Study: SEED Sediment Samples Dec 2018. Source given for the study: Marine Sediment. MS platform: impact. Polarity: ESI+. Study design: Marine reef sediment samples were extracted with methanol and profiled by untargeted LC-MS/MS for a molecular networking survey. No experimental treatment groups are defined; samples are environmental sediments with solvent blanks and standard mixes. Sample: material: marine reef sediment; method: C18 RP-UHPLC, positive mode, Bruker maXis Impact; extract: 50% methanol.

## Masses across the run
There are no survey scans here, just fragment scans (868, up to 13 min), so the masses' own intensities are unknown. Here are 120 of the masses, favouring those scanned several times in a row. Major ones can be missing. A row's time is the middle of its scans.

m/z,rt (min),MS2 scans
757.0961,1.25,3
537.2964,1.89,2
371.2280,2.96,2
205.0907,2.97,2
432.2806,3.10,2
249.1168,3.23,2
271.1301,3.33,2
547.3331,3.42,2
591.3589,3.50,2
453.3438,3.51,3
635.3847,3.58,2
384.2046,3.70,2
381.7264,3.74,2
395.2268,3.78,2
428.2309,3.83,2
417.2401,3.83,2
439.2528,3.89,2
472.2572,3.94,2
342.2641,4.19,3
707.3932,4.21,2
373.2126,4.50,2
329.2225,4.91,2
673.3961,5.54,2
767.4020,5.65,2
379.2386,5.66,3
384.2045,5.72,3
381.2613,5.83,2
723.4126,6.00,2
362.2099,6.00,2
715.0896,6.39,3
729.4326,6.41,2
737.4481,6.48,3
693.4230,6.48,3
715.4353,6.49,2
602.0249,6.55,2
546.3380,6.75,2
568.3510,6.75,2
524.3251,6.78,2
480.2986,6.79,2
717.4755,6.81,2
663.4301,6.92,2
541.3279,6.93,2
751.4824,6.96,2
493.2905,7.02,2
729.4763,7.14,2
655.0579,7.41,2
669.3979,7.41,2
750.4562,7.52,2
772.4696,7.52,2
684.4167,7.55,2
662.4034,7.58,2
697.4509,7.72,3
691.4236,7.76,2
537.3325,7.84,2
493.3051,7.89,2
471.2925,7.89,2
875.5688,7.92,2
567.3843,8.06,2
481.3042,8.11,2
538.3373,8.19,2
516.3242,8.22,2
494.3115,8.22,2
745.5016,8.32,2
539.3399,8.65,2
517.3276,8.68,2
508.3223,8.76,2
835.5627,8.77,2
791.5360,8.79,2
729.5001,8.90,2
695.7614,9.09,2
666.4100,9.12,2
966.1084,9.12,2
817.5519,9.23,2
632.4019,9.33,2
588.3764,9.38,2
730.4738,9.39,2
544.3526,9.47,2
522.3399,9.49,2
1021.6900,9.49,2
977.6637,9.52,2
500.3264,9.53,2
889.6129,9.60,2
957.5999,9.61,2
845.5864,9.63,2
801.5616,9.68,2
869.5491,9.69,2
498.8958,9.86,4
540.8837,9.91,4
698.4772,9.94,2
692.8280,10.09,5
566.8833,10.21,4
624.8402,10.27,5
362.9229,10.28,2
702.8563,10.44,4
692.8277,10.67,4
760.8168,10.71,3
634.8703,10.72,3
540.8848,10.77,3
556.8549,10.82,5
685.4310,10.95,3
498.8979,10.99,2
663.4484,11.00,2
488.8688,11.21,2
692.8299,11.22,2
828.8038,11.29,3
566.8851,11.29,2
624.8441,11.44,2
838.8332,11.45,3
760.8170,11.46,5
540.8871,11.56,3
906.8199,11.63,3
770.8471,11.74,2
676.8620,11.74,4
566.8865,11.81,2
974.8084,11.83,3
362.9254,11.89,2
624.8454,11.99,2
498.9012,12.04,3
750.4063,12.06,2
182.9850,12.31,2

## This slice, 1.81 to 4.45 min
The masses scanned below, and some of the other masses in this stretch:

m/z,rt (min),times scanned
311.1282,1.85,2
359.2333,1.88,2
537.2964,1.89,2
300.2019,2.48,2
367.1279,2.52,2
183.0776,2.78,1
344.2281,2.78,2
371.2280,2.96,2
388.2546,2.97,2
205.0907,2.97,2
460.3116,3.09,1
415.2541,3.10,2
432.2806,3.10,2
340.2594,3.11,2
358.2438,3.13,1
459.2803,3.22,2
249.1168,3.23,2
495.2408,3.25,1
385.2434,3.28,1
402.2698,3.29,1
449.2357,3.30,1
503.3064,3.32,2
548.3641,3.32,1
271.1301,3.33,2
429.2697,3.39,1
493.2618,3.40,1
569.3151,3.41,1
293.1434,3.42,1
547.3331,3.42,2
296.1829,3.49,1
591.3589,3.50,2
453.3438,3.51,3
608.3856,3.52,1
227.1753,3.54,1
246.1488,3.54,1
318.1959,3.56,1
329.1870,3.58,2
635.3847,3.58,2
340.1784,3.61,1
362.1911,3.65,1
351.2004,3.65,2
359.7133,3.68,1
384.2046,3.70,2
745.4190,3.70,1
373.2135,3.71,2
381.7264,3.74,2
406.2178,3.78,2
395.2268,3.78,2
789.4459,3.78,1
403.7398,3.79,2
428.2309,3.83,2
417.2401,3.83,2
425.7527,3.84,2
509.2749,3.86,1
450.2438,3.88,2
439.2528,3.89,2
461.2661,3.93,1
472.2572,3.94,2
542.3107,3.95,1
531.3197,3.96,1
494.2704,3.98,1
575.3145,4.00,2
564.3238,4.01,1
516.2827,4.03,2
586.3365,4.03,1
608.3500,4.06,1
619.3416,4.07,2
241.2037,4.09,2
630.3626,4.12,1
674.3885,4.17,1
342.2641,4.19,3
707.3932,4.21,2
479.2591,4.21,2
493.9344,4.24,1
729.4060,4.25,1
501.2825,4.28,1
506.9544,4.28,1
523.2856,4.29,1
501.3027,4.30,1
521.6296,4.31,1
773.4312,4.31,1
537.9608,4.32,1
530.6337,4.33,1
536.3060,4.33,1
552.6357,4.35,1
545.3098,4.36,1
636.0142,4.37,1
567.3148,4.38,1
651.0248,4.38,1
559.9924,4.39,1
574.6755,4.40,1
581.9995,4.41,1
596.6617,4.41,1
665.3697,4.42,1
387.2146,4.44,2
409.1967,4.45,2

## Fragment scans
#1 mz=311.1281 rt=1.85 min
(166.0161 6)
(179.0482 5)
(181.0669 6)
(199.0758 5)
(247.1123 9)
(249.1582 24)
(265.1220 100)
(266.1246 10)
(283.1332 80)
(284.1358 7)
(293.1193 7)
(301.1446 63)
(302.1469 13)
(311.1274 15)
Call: Best ion formula, uncertain: C19H19O4+.
Fragment ions: 311.1274 C19H19O4+ precursor; 283.1332 C18H19O3+ (loss of CO); 265.1220 C18H17O2+ (loss of CH2O2); 247.1123 C18H15O+ (loss of CH2O2 + H2O); 199.0758 C13H11O2+; 179.0482 C13H7O+

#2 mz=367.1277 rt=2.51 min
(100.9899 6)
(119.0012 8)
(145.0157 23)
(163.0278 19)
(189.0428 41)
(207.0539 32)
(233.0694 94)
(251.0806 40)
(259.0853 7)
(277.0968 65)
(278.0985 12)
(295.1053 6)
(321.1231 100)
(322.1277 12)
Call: Candidate ion formulas, none certain: C12H23N4O7S+ 0.09.

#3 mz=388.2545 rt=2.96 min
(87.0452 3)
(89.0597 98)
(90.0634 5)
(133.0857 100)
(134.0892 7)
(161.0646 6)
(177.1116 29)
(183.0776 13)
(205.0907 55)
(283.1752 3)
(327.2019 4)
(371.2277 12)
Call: Likely Octaethylene glycol, OCCOCCOCCOCCOCCOCCOCCOCCO (C16H34O9, [M+NH4]+).
Possible structures for C16H34O9 [M+NH4]+ (probability): 0.87 Octaethylene glycol, OCCOCCOCCOCCOCCOCCOCCOCCO; 0.13 other
Fragment ions: 371.2277 C16H35O9+ (loss of NH3); 177.1116 C8H17O4+ (*CCOCCOCCOCCO); 133.0857 C6H13O3+ (*CCOCCOCCO); 89.0597 C4H9O2+ (*CCOCCO)

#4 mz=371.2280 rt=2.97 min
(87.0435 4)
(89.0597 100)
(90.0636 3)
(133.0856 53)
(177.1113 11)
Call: Appears at about the same time as scan 3, and the two masses fit one molecule, C16H34O9, as [M+NH4]+ there and [M+H]+ here. Best structure, with high confidence: Octaethylene glycol, OCCOCCOCCOCCOCCOCCOCCOCCO (C16H34O9, [M+H]+). Likely class: Organooxygen compounds.
Possible structures for C16H34O9 [M+H]+ (probability): 0.92 Octaethylene glycol, OCCOCCOCCOCCOCCOCCOCCOCCO; 0.08 other
Fragment ions: 177.1113 C8H17O4+ (*CCOCCOCCOCCO); 133.0856 C6H13O3+ (*CCOCCOCCO); 89.0597 C4H9O2+ (*CCOCCO)

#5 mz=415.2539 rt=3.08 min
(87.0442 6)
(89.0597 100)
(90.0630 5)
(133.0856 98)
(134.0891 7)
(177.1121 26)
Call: [M+H]+, C18H38O10, OCCOCCOCCOCCOCCOCCOCCOCCOCCO, Nonaethylene glycol [level 2].
Fragment ions: 177.1121 C8H17O4+ (*CCOCCOCCOCCO); 133.0856 C6H13O3+ (*CCOCCOCCO); 89.0597 C4H9O2+ (*CCOCCO); 87.0442 C4H7O2+

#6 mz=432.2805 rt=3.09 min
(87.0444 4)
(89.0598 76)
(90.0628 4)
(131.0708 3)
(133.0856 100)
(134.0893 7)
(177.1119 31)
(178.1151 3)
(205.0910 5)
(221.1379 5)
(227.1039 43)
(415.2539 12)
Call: Elutes with scan 5, and the two masses fit one molecule, C18H38O10, as [M+H]+ there and [M+NH4]+ here. Likely Nonaethylene glycol, OCCOCCOCCOCCOCCOCCOCCOCCOCCO (C18H38O10, [M+NH4]+). Likely class: Organooxygen compounds.
Possible structures for C18H38O10 [M+NH4]+ (probability): 0.86 Nonaethylene glycol, OCCOCCOCCOCCOCCOCCOCCOCCOCCO; 0.14 other
Fragment ions: 415.2539 C18H39O10+ (loss of NH3); 221.1379 C10H21O5+ (*CCOCCOCCOCCOCCO); 177.1119 C8H17O4+ (*CCOCCOCCOCCO); 133.0856 C6H13O3+ (*CCOCCOCCO); 89.0598 C4H9O2+ (*CCOCCO); 87.0444 C4H7O2+

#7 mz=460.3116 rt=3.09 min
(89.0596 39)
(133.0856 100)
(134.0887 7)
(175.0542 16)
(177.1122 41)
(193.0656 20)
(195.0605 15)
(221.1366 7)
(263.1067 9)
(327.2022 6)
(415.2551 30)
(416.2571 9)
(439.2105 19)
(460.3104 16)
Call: Tentatively PEG-10EO, CCOCCOCCOCCOCCOCCOCCOCCOCCOCCO (C20H42O10, [M+NH4]+).
Possible structures for C20H42O10 [M+NH4]+ (probability): 0.51 PEG-10EO, CCOCCOCCOCCOCCOCCOCCOCCOCCOCCO; 0.49 other
Fragment ions: 460.3104 C20H46NO10+ precursor; 177.1122 C8H17O4+; 133.0856 C6H13O3+; 89.0596 C4H9O2+

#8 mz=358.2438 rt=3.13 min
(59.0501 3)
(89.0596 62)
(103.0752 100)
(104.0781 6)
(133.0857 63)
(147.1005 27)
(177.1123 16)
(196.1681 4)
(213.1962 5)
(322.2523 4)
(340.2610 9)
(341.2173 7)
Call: Likely COCCOCCOCCOCCOCCOCCOCCO (C15H32O8, [M+NH4]+).
Possible structures for C15H32O8 [M+NH4]+ (probability): 0.76 COCCOCCOCCOCCOCCOCCOCCO; 0.24 other
Fragment ions: 341.2173 C15H33O8+ (loss of NH3); 177.1123 C8H17O4+; 147.1005 C7H15O3+ (*CCOCCOCCOC); 133.0857 C6H13O3+; 103.0752 C5H11O2+ (*CCOCCOC); 89.0596 C4H9O2+

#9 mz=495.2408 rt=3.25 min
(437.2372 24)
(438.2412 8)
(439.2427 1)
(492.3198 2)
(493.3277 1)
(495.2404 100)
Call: Best ion formula, uncertain: C20H40NaO12+.
Fragment ions: 495.2404 C20H40NaO12+ precursor; 437.2372 C20H37O10+

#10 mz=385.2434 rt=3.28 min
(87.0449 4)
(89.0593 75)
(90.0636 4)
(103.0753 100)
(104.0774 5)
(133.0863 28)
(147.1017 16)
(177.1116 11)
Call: Tentatively COCCOCCOCCOCCOCCOCCOCCOCCO (C17H36O9, [M+H]+).
Possible structures for C17H36O9 [M+H]+ (probability): 0.67 COCCOCCOCCOCCOCCOCCOCCOCCO; 0.33 other
Fragment ions: 177.1116 C8H17O4+; 147.1017 C7H15O3+; 133.0863 C6H13O3+; 103.0753 C5H11O2+; 89.0593 C4H9O2+

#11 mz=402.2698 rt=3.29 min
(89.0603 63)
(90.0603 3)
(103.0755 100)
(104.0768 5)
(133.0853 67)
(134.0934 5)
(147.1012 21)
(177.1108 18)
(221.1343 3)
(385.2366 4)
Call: Comes out with scan 10, and together they fit one molecule, C17H36O9, as [M+H]+ there and [M+NH4]+ here. Likely COCCOCCOCCOCCOCCOCCOCCOCCO (C17H36O9, [M+NH4]+). Likely class: Organooxygen compounds.
Possible structures for C17H36O9 [M+NH4]+ (probability): 0.77 COCCOCCOCCOCCOCCOCCOCCOCCO; 0.23 other
Fragment ions: 147.1012 C7H15O3+ (*CCOCCOCCOC); 133.0853 C6H13O3+; 103.0755 C5H11O2+ (*CCOCCOC); 89.0603 C4H9O2+

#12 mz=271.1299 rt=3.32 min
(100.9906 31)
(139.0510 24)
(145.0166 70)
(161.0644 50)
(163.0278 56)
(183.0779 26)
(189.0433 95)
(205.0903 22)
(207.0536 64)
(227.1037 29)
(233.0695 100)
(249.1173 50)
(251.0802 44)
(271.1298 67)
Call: Reads as calcium adduct ion (CaC9H24N2O3Na+).

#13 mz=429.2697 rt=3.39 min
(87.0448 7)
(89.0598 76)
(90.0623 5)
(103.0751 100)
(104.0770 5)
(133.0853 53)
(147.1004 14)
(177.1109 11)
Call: Likely nonaethylene glycol monomethyl ether, COCCOCCOCCOCCOCCOCCOCCOCCOCCO (C19H40O10, [M+H]+).
Possible structures for C19H40O10 [M+H]+ (probability): 0.76 nonaethylene glycol monomethyl ether, COCCOCCOCCOCCOCCOCCOCCOCCOCCO; 0.24 other
Fragment ions: 147.1004 C7H15O3+ (*CCOCCOCCOC); 133.0853 C6H13O3+; 103.0751 C5H11O2+ (*CCOCCOC); 89.0598 C4H9O2+; 87.0448 C4H7O2+

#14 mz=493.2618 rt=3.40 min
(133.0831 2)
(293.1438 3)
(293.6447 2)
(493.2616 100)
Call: Composition C21H42NaO11+; not identified further. This ion alone may not settle the call.

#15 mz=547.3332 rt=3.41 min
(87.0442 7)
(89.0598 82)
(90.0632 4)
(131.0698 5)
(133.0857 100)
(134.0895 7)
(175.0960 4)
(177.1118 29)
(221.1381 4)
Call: Likely dodecaethylene glycol, OCCOCCOCCOCCOCCOCCOCCOCCOCCOCCOCCOCCO (C24H50O13, [M+H]+).
Possible structures for C24H50O13 [M+H]+ (probability): 0.83 dodecaethylene glycol, OCCOCCOCCOCCOCCOCCOCCOCCOCCOCCOCCOCCO; 0.17 other
Fragment ions: 177.1118 C8H17O4+ (*CCOCCOCCOCCO); 133.0857 C6H13O3+ (*CCOCCOCCO); 131.0698 C6H11O3+; 89.0598 C4H9O2+ (*CCOCCO); 87.0442 C4H7O2+

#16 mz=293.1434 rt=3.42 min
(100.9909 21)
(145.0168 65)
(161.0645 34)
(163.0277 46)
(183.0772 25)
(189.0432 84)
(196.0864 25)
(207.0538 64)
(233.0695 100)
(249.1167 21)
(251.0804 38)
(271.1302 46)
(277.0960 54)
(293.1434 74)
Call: Reads as calcium adduct ion (CaC15H25O3+).

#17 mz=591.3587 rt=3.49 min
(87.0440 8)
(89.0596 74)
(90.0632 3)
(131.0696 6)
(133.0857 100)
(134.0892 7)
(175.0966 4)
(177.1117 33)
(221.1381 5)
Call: [M+H]+ of HO-PEG13-OH (C26H54O14); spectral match. OCCOCCOCCOCCOCCOCCOCCOCCOCCOCCOCCOCCOCCO.
Fragment ions: 221.1381 C10H21O5+ (*CCOCCOCCOCCOCCO); 177.1117 C8H17O4+ (*CCOCCOCCOCCO); 175.0966 C8H15O4+; 133.0857 C6H13O3+ (*CCOCCOCCO); 131.0696 C6H11O3+; 89.0596 C4H9O2+ (*CCOCCO); 87.0440 C4H7O2+

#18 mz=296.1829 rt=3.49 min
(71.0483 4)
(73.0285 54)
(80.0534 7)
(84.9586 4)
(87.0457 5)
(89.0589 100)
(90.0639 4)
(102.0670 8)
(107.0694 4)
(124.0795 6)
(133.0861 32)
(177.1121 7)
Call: Fragments with one fitting formula: 133.0861 C6H13O3+, 73.0285 C3H5O2+. Possible markers: 133.0861 (polyethylene glycol unit).

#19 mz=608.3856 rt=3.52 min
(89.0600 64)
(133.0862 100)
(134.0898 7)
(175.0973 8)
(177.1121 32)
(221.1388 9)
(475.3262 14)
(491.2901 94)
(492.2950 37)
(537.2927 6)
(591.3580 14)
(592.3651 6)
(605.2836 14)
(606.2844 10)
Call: Comes out with scan 17, and the two masses fit one molecule, C26H54O14, as [M+H]+ there and [M+NH4]+ here. Tentatively HO-PEG13-OH, OCCOCCOCCOCCOCCOCCOCCOCCOCCOCCOCCOCCOCCO (C26H54O14, [M+NH4]+).
Possible structures for C26H54O14 [M+NH4]+ (probability): 0.65 HO-PEG13-OH, OCCOCCOCCOCCOCCOCCOCCOCCOCCOCCOCCOCCOCCO; 0.35 other
Fragment ions: 591.3580 C26H55O14+ (loss of NH3); 475.3262 C25H47O8+; 221.1388 C10H21O5+; 177.1121 C8H17O4+; 133.0862 C6H13O3+; 89.0600 C4H9O2+

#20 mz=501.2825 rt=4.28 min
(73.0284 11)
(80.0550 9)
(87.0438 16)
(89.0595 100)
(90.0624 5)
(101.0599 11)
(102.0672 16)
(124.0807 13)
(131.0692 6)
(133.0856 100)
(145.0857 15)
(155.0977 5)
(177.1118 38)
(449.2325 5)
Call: Fragments with one fitting formula: 145.0857 C7H13O3+, 133.0856 C6H13O3+, 101.0599 C5H9O2+, 89.0595 C4H9O2+, 87.0438 C4H7O2+, 73.0284 C3H5O2+. Possible markers: 133.0856 (polyethylene glycol unit), 89.0595 (polyethylene glycol unit).

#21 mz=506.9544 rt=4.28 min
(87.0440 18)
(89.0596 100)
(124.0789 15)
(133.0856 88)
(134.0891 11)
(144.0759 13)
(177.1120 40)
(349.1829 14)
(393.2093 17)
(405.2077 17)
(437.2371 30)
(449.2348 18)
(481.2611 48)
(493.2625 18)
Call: Fragments with one fitting formula: 133.0856 C6H13O3+, 89.0596 C4H9O2+, 87.0440 C4H7O2+. Possible markers: 133.0856 (polyethylene glycol unit), 89.0596 (polyethylene glycol unit).

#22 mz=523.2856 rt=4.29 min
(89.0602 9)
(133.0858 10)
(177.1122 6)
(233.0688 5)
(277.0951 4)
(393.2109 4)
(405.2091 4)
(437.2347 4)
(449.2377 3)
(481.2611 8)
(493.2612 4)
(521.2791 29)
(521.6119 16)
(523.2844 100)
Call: Fragments with one fitting formula: 133.0858 C6H13O3+. Possible markers: 133.0858 (polyethylene glycol unit).

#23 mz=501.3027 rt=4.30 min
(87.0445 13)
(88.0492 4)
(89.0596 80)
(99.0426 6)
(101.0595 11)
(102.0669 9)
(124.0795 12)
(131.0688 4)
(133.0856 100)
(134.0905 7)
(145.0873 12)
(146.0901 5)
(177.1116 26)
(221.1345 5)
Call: Fragments with one fitting formula: 133.0856 C6H13O3+, 101.0595 C5H9O2+, 89.0596 C4H9O2+, 87.0445 C4H7O2+. Possible markers: 133.0856 (polyethylene glycol unit), 89.0596 (polyethylene glycol unit).

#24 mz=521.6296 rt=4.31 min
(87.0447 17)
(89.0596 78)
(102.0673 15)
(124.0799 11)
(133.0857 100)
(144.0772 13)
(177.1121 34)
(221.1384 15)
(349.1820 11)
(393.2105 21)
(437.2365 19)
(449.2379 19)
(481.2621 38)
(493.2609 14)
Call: Fragments with one fitting formula: 133.0857 C6H13O3+, 89.0596 C4H9O2+. Possible markers: 133.0857 (polyethylene glycol unit), 89.0596 (polyethylene glycol unit).

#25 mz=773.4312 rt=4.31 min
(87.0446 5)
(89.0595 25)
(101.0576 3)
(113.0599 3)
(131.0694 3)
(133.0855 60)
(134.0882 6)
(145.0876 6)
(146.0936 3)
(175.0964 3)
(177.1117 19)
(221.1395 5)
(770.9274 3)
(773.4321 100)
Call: Fragments with one fitting formula: 133.0855 C6H13O3+, 113.0599 C6H9O2+, 89.0595 C4H9O2+. Possible markers: 133.0855 (polyethylene glycol unit), 89.0595 (polyethylene glycol unit).

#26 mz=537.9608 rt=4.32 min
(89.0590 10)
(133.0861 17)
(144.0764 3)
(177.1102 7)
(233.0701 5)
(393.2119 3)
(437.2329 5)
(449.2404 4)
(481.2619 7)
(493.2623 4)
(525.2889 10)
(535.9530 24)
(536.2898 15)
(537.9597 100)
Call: Fragments with one fitting formula: 144.0764 C5H10N3O2+, 133.0861 C6H13O3+. Possible markers: 133.0861 (polyethylene glycol unit).

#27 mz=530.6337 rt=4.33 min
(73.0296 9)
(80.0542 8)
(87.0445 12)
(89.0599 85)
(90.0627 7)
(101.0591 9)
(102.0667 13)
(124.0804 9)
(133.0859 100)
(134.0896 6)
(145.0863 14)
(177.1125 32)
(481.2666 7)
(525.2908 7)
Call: Fragments with one fitting formula: 145.0863 C7H13O3+, 133.0859 C6H13O3+, 89.0599 C4H9O2+, 87.0445 C4H7O2+. Possible markers: 133.0859 (polyethylene glycol unit), 89.0599 (polyethylene glycol unit).

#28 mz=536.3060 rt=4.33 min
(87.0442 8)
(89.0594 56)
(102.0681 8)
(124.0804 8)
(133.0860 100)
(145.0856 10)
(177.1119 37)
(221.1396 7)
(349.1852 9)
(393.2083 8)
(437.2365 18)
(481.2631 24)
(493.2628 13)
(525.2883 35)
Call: Candidate ion formulas, none certain: C25H46NO11+ 0.50. The first would be C25H42O11 as [M+NH4]+. Under C25H46NO11+: fragment formulas: 493.2628 C23H41O11+, 481.2631 C22H41O11+, 437.2365 C20H37O10+, 349.1852 C16H29O8+, 177.1119 C8H17O4+, 145.0856 C7H13O3+, 133.0860 C6H13O3+, 89.0594 C4H9O2+, 87.0442 C4H7O2+.

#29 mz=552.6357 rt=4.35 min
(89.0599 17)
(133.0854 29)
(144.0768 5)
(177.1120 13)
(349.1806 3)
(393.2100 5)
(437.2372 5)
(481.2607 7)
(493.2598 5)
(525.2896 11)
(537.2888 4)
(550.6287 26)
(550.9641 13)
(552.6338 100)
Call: Fragments with one fitting formula: 144.0768 C5H10N3O2+, 133.0854 C6H13O3+, 89.0599 C4H9O2+. Possible markers: 133.0854 (polyethylene glycol unit), 89.0599 (polyethylene glycol unit).

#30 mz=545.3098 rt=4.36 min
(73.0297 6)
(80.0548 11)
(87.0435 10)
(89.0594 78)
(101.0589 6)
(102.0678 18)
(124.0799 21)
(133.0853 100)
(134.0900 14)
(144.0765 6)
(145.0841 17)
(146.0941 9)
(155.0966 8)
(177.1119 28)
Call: Fragments with one fitting formula: 144.0765 C5H10N3O2+, 133.0853 C6H13O3+, 89.0594 C4H9O2+, 87.0435 C4H7O2+. Possible markers: 133.0853 (polyethylene glycol unit), 89.0594 (polyethylene glycol unit).

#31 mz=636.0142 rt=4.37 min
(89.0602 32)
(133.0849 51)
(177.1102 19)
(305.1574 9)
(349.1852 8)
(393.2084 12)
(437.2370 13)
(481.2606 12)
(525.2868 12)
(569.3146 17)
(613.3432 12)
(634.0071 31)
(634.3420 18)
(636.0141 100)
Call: Fragments with one fitting formula: 89.0602 C4H9O2+. Possible markers: 89.0602 (polyethylene glycol unit).

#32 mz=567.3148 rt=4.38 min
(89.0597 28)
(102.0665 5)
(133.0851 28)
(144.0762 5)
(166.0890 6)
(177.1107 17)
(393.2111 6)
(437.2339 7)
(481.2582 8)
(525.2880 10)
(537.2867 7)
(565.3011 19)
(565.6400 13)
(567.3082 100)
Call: Fragments with one fitting formula: 144.0762 C5H10N3O2+, 89.0597 C4H9O2+. Possible markers: 89.0597 (polyethylene glycol unit).

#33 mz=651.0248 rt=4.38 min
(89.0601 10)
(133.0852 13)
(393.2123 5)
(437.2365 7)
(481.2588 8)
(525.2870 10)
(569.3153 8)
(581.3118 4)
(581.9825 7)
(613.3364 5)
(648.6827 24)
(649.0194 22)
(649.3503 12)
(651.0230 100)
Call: Fragments with one fitting formula: 89.0601 C4H9O2+. Possible markers: 89.0601 (polyethylene glycol unit).

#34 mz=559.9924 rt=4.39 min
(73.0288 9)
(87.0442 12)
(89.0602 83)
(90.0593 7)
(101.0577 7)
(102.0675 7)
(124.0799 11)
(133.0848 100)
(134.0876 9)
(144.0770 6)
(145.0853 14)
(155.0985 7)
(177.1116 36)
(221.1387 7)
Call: Fragments with one fitting formula: 145.0853 C7H13O3+, 87.0442 C4H7O2+, 73.0288 C3H5O2+.

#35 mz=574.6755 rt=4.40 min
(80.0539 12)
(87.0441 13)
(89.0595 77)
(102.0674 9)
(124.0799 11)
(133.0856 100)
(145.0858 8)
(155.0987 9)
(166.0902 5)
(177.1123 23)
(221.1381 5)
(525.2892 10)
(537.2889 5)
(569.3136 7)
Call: Fragments with one fitting formula: 145.0858 C7H13O3+, 133.0856 C6H13O3+, 89.0595 C4H9O2+, 87.0441 C4H7O2+. Possible markers: 133.0856 (polyethylene glycol unit), 89.0595 (polyethylene glycol unit).

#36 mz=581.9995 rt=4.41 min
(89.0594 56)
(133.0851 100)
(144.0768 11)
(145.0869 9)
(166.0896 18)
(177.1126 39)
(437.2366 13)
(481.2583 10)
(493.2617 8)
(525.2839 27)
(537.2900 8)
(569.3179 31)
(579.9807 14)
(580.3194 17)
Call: Fragments with one fitting formula: 144.0768 C5H10N3O2+, 89.0594 C4H9O2+. Possible markers: 89.0594 (polyethylene glycol unit).

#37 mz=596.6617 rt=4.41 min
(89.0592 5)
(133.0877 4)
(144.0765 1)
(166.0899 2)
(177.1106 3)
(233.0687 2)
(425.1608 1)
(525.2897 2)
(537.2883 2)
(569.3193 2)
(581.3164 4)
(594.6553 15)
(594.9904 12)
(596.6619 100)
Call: Fragments with one fitting formula: 144.0765 C5H10N3O2+, 89.0592 C4H9O2+. Possible markers: 89.0592 (polyethylene glycol unit).

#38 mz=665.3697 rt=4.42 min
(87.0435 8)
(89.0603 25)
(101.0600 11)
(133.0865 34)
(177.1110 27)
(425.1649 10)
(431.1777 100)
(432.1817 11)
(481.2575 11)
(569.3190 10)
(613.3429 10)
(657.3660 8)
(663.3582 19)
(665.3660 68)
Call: Fragments with one fitting formula: 101.0600 C5H9O2+, 87.0435 C4H7O2+.

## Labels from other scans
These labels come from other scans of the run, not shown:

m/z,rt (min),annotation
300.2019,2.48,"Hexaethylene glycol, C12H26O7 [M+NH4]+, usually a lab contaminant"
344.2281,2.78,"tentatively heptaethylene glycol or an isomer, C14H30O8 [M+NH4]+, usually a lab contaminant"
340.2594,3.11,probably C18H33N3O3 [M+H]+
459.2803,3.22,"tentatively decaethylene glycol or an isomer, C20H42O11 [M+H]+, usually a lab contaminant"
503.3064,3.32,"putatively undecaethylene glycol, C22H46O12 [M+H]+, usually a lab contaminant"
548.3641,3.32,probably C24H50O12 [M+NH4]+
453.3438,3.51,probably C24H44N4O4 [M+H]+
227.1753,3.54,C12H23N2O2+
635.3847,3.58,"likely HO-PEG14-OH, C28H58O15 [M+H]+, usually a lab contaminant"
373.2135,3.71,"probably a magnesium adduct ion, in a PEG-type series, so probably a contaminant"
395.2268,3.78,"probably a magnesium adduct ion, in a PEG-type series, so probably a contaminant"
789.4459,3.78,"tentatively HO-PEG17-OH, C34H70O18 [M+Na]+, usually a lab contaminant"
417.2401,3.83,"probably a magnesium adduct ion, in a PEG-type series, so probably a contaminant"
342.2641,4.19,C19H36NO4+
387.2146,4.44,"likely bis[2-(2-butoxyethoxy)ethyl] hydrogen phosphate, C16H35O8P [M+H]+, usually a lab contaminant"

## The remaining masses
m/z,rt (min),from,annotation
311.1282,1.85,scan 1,tentatively C19H19O4+
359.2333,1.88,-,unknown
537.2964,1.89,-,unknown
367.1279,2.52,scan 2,unknown
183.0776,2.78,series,"likely a PEG-type polymer or detergent, in a series with steps of C2H4O"
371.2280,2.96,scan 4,"Octaethylene glycol, C16H34O9 [M+H]+, usually a lab contaminant"
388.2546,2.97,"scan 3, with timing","probably [M+NH4]+ of the molecule that gives 371.2280 (Octaethylene glycol), usually a lab contaminant"
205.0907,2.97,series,"likely a PEG-type polymer or detergent, in a series with steps of C2H4O"
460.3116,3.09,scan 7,"tentatively PEG-10EO, C20H42O10 [M+NH4]+, usually a lab contaminant"
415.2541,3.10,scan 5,"putatively Nonaethylene glycol, C18H38O10 [M+H]+, usually a lab contaminant"
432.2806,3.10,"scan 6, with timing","probably [M+NH4]+ of the molecule that gives 415.2541 (putatively Nonaethylene glycol), usually a lab contaminant"
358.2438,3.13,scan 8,"likely COCCOCCOCCOCCOCCOCCOCCO, C15H32O8 [M+NH4]+, usually a lab contaminant"
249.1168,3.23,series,"likely a PEG-type polymer or detergent, in a series with steps of C2H4O"
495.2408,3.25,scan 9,tentatively C20H40NaO12+
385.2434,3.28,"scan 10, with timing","probably [M+H]+ of the molecule that gives 402.2698 (likely COCCOCCOCCOCCOCCOCCOCCOCCO), usually a lab contaminant"
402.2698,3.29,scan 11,"likely COCCOCCOCCOCCOCCOCCOCCOCCO, C17H36O9 [M+NH4]+, usually a lab contaminant"
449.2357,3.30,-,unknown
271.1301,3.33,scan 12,"probably a calcium adduct ion, in a PEG-type series, so probably a contaminant"
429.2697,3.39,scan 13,"likely nonaethylene glycol monomethyl ether, C19H40O10 [M+H]+, usually a lab contaminant"
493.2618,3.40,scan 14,probably C21H42NaO11+
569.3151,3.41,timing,"probably [M+Na]+ of the molecule that gives 547.3331 (likely dodecaethylene glycol), usually a lab contaminant"
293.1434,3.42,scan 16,"probably a calcium adduct ion, in a PEG-type series, so probably a contaminant"
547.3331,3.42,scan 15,"likely dodecaethylene glycol, C24H50O13 [M+H]+, usually a lab contaminant"
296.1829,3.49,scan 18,unknown
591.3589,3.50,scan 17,"putatively HO-PEG13-OH, C26H54O14 [M+H]+, usually a lab contaminant"
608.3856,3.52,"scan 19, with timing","probably [M+NH4]+ of the molecule that gives 591.3589 (putatively HO-PEG13-OH), usually a lab contaminant"
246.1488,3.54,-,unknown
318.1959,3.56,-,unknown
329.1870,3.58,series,"likely a PEG-type polymer or detergent, in a series with steps of C2H4O"
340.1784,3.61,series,"likely a PEG-type polymer or detergent, in a series with steps of C2H4O"
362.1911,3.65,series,"likely a PEG-type polymer or detergent, in a series with steps of C2H4O"
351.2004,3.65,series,"likely a PEG-type polymer or detergent, in a series with steps of C2H4O"
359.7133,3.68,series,"likely a PEG-type polymer or detergent, in a series with steps of C2H4O"
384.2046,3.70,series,"likely a PEG-type polymer or detergent, in a series with steps of C2H4O"
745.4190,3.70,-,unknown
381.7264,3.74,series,"likely a PEG-type polymer or detergent, in a series with steps of C2H4O"
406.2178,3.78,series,"likely a PEG-type polymer or detergent, in a series with steps of C2H4O"
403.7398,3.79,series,"likely a PEG-type polymer or detergent, in a series with steps of C2H4O"
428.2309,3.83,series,"likely a PEG-type polymer or detergent, in a series with steps of C2H4O"
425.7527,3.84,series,"likely a PEG-type polymer or detergent, in a series with steps of C2H4O"
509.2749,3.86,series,"likely a PEG-type polymer or detergent, in a series with steps of C2H4O"
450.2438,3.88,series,"likely a PEG-type polymer or detergent, in a series with steps of C2H4O"
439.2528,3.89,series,"likely a PEG-type polymer or detergent, in a series with steps of C2H4O"
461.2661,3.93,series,"likely a PEG-type polymer or detergent, in a series with steps of C2H4O"
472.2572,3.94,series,"likely a PEG-type polymer or detergent, in a series with steps of C2H4O"
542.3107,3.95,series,"likely a PEG-type polymer or detergent, in a series with steps of C2H4O"
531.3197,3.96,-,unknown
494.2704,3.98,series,"likely a PEG-type polymer or detergent, in a series with steps of C2H4O"
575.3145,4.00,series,"likely a PEG-type polymer or detergent, in a series with steps of C2H4O"
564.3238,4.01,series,"likely a PEG-type polymer or detergent, in a series with steps of C2H4O"
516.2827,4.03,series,"likely a PEG-type polymer or detergent, in a series with steps of C2H4O"
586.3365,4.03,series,"likely a PEG-type polymer or detergent, in a series with steps of C2H4O"
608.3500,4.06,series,"likely a PEG-type polymer or detergent, in a series with steps of C2H4O"
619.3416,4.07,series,"likely a PEG-type polymer or detergent, in a series with steps of C2H4O"
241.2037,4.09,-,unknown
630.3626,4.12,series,"likely a PEG-type polymer or detergent, in a series with steps of C2H4O"
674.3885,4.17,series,"likely a PEG-type polymer or detergent, in a series with steps of C2H4O"
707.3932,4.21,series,"likely a PEG-type polymer or detergent, in a series with steps of C2H4O"
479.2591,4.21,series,"likely a PEG-type polymer or detergent, in a series with steps of C2H4O"
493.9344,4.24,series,"likely a PEG-type polymer or detergent, in a series with steps of C2H4O"
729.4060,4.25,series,"likely a PEG-type polymer or detergent, in a series with steps of C2H4O"
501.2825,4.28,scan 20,unknown
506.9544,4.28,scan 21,unknown
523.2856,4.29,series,"likely a PEG-type polymer or detergent, in a series with steps of C2H4O"
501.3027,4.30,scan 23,unknown
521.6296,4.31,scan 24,unknown
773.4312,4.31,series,"likely a PEG-type polymer or detergent, in a series with steps of C2H4O"
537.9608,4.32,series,"likely a PEG-type polymer or detergent, in a series with steps of C2H4O"
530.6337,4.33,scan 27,unknown
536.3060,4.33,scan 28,unknown
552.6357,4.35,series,"likely a PEG-type polymer or detergent, in a series with steps of C2H4O"
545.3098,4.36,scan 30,unknown
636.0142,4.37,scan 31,unknown
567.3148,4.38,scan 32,unknown
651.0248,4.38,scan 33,unknown
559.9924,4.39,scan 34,unknown
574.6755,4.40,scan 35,unknown
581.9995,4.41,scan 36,unknown
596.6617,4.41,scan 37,unknown
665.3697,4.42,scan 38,unknown
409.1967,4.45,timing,"probably [M+Na]+ of the molecule that gives 387.2146 (C16H35O8P), usually a lab contaminant"

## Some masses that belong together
- At 2.96 min, 2 masses probably come from one molecule, Octaethylene glycol (C16H34O9), usually a lab contaminant: 371.2280 [M+H]+ and 388.2546 [M+NH4]+.
- At 3.10 min, 2 masses probably come from one molecule, putatively Nonaethylene glycol (C18H38O10), usually a lab contaminant: 415.2541 [M+H]+ and 432.2806 [M+NH4]+.
- At 3.29 min, 2 masses probably come from one molecule, likely COCCOCCOCCOCCOCCOCCOCCOCCO (C17H36O9), usually a lab contaminant: 402.2698 [M+NH4]+ and 385.2434 [M+H]+.
- At 3.42 min, 2 masses probably come from one molecule, likely dodecaethylene glycol (C24H50O13), usually a lab contaminant: 547.3331 [M+H]+ and 569.3151 [M+Na]+.
- At 3.50 min, 2 masses probably come from one molecule, putatively HO-PEG13-OH (C26H54O14), usually a lab contaminant: 591.3589 [M+H]+ and 608.3856 [M+NH4]+.
- At 4.44 min, 2 masses probably come from one molecule, likely bis[2-(2-butoxyethoxy)ethyl] hydrogen phosphate (C16H35O8P), usually a lab contaminant: 387.2146 [M+H]+ and 409.1967 [M+Na]+.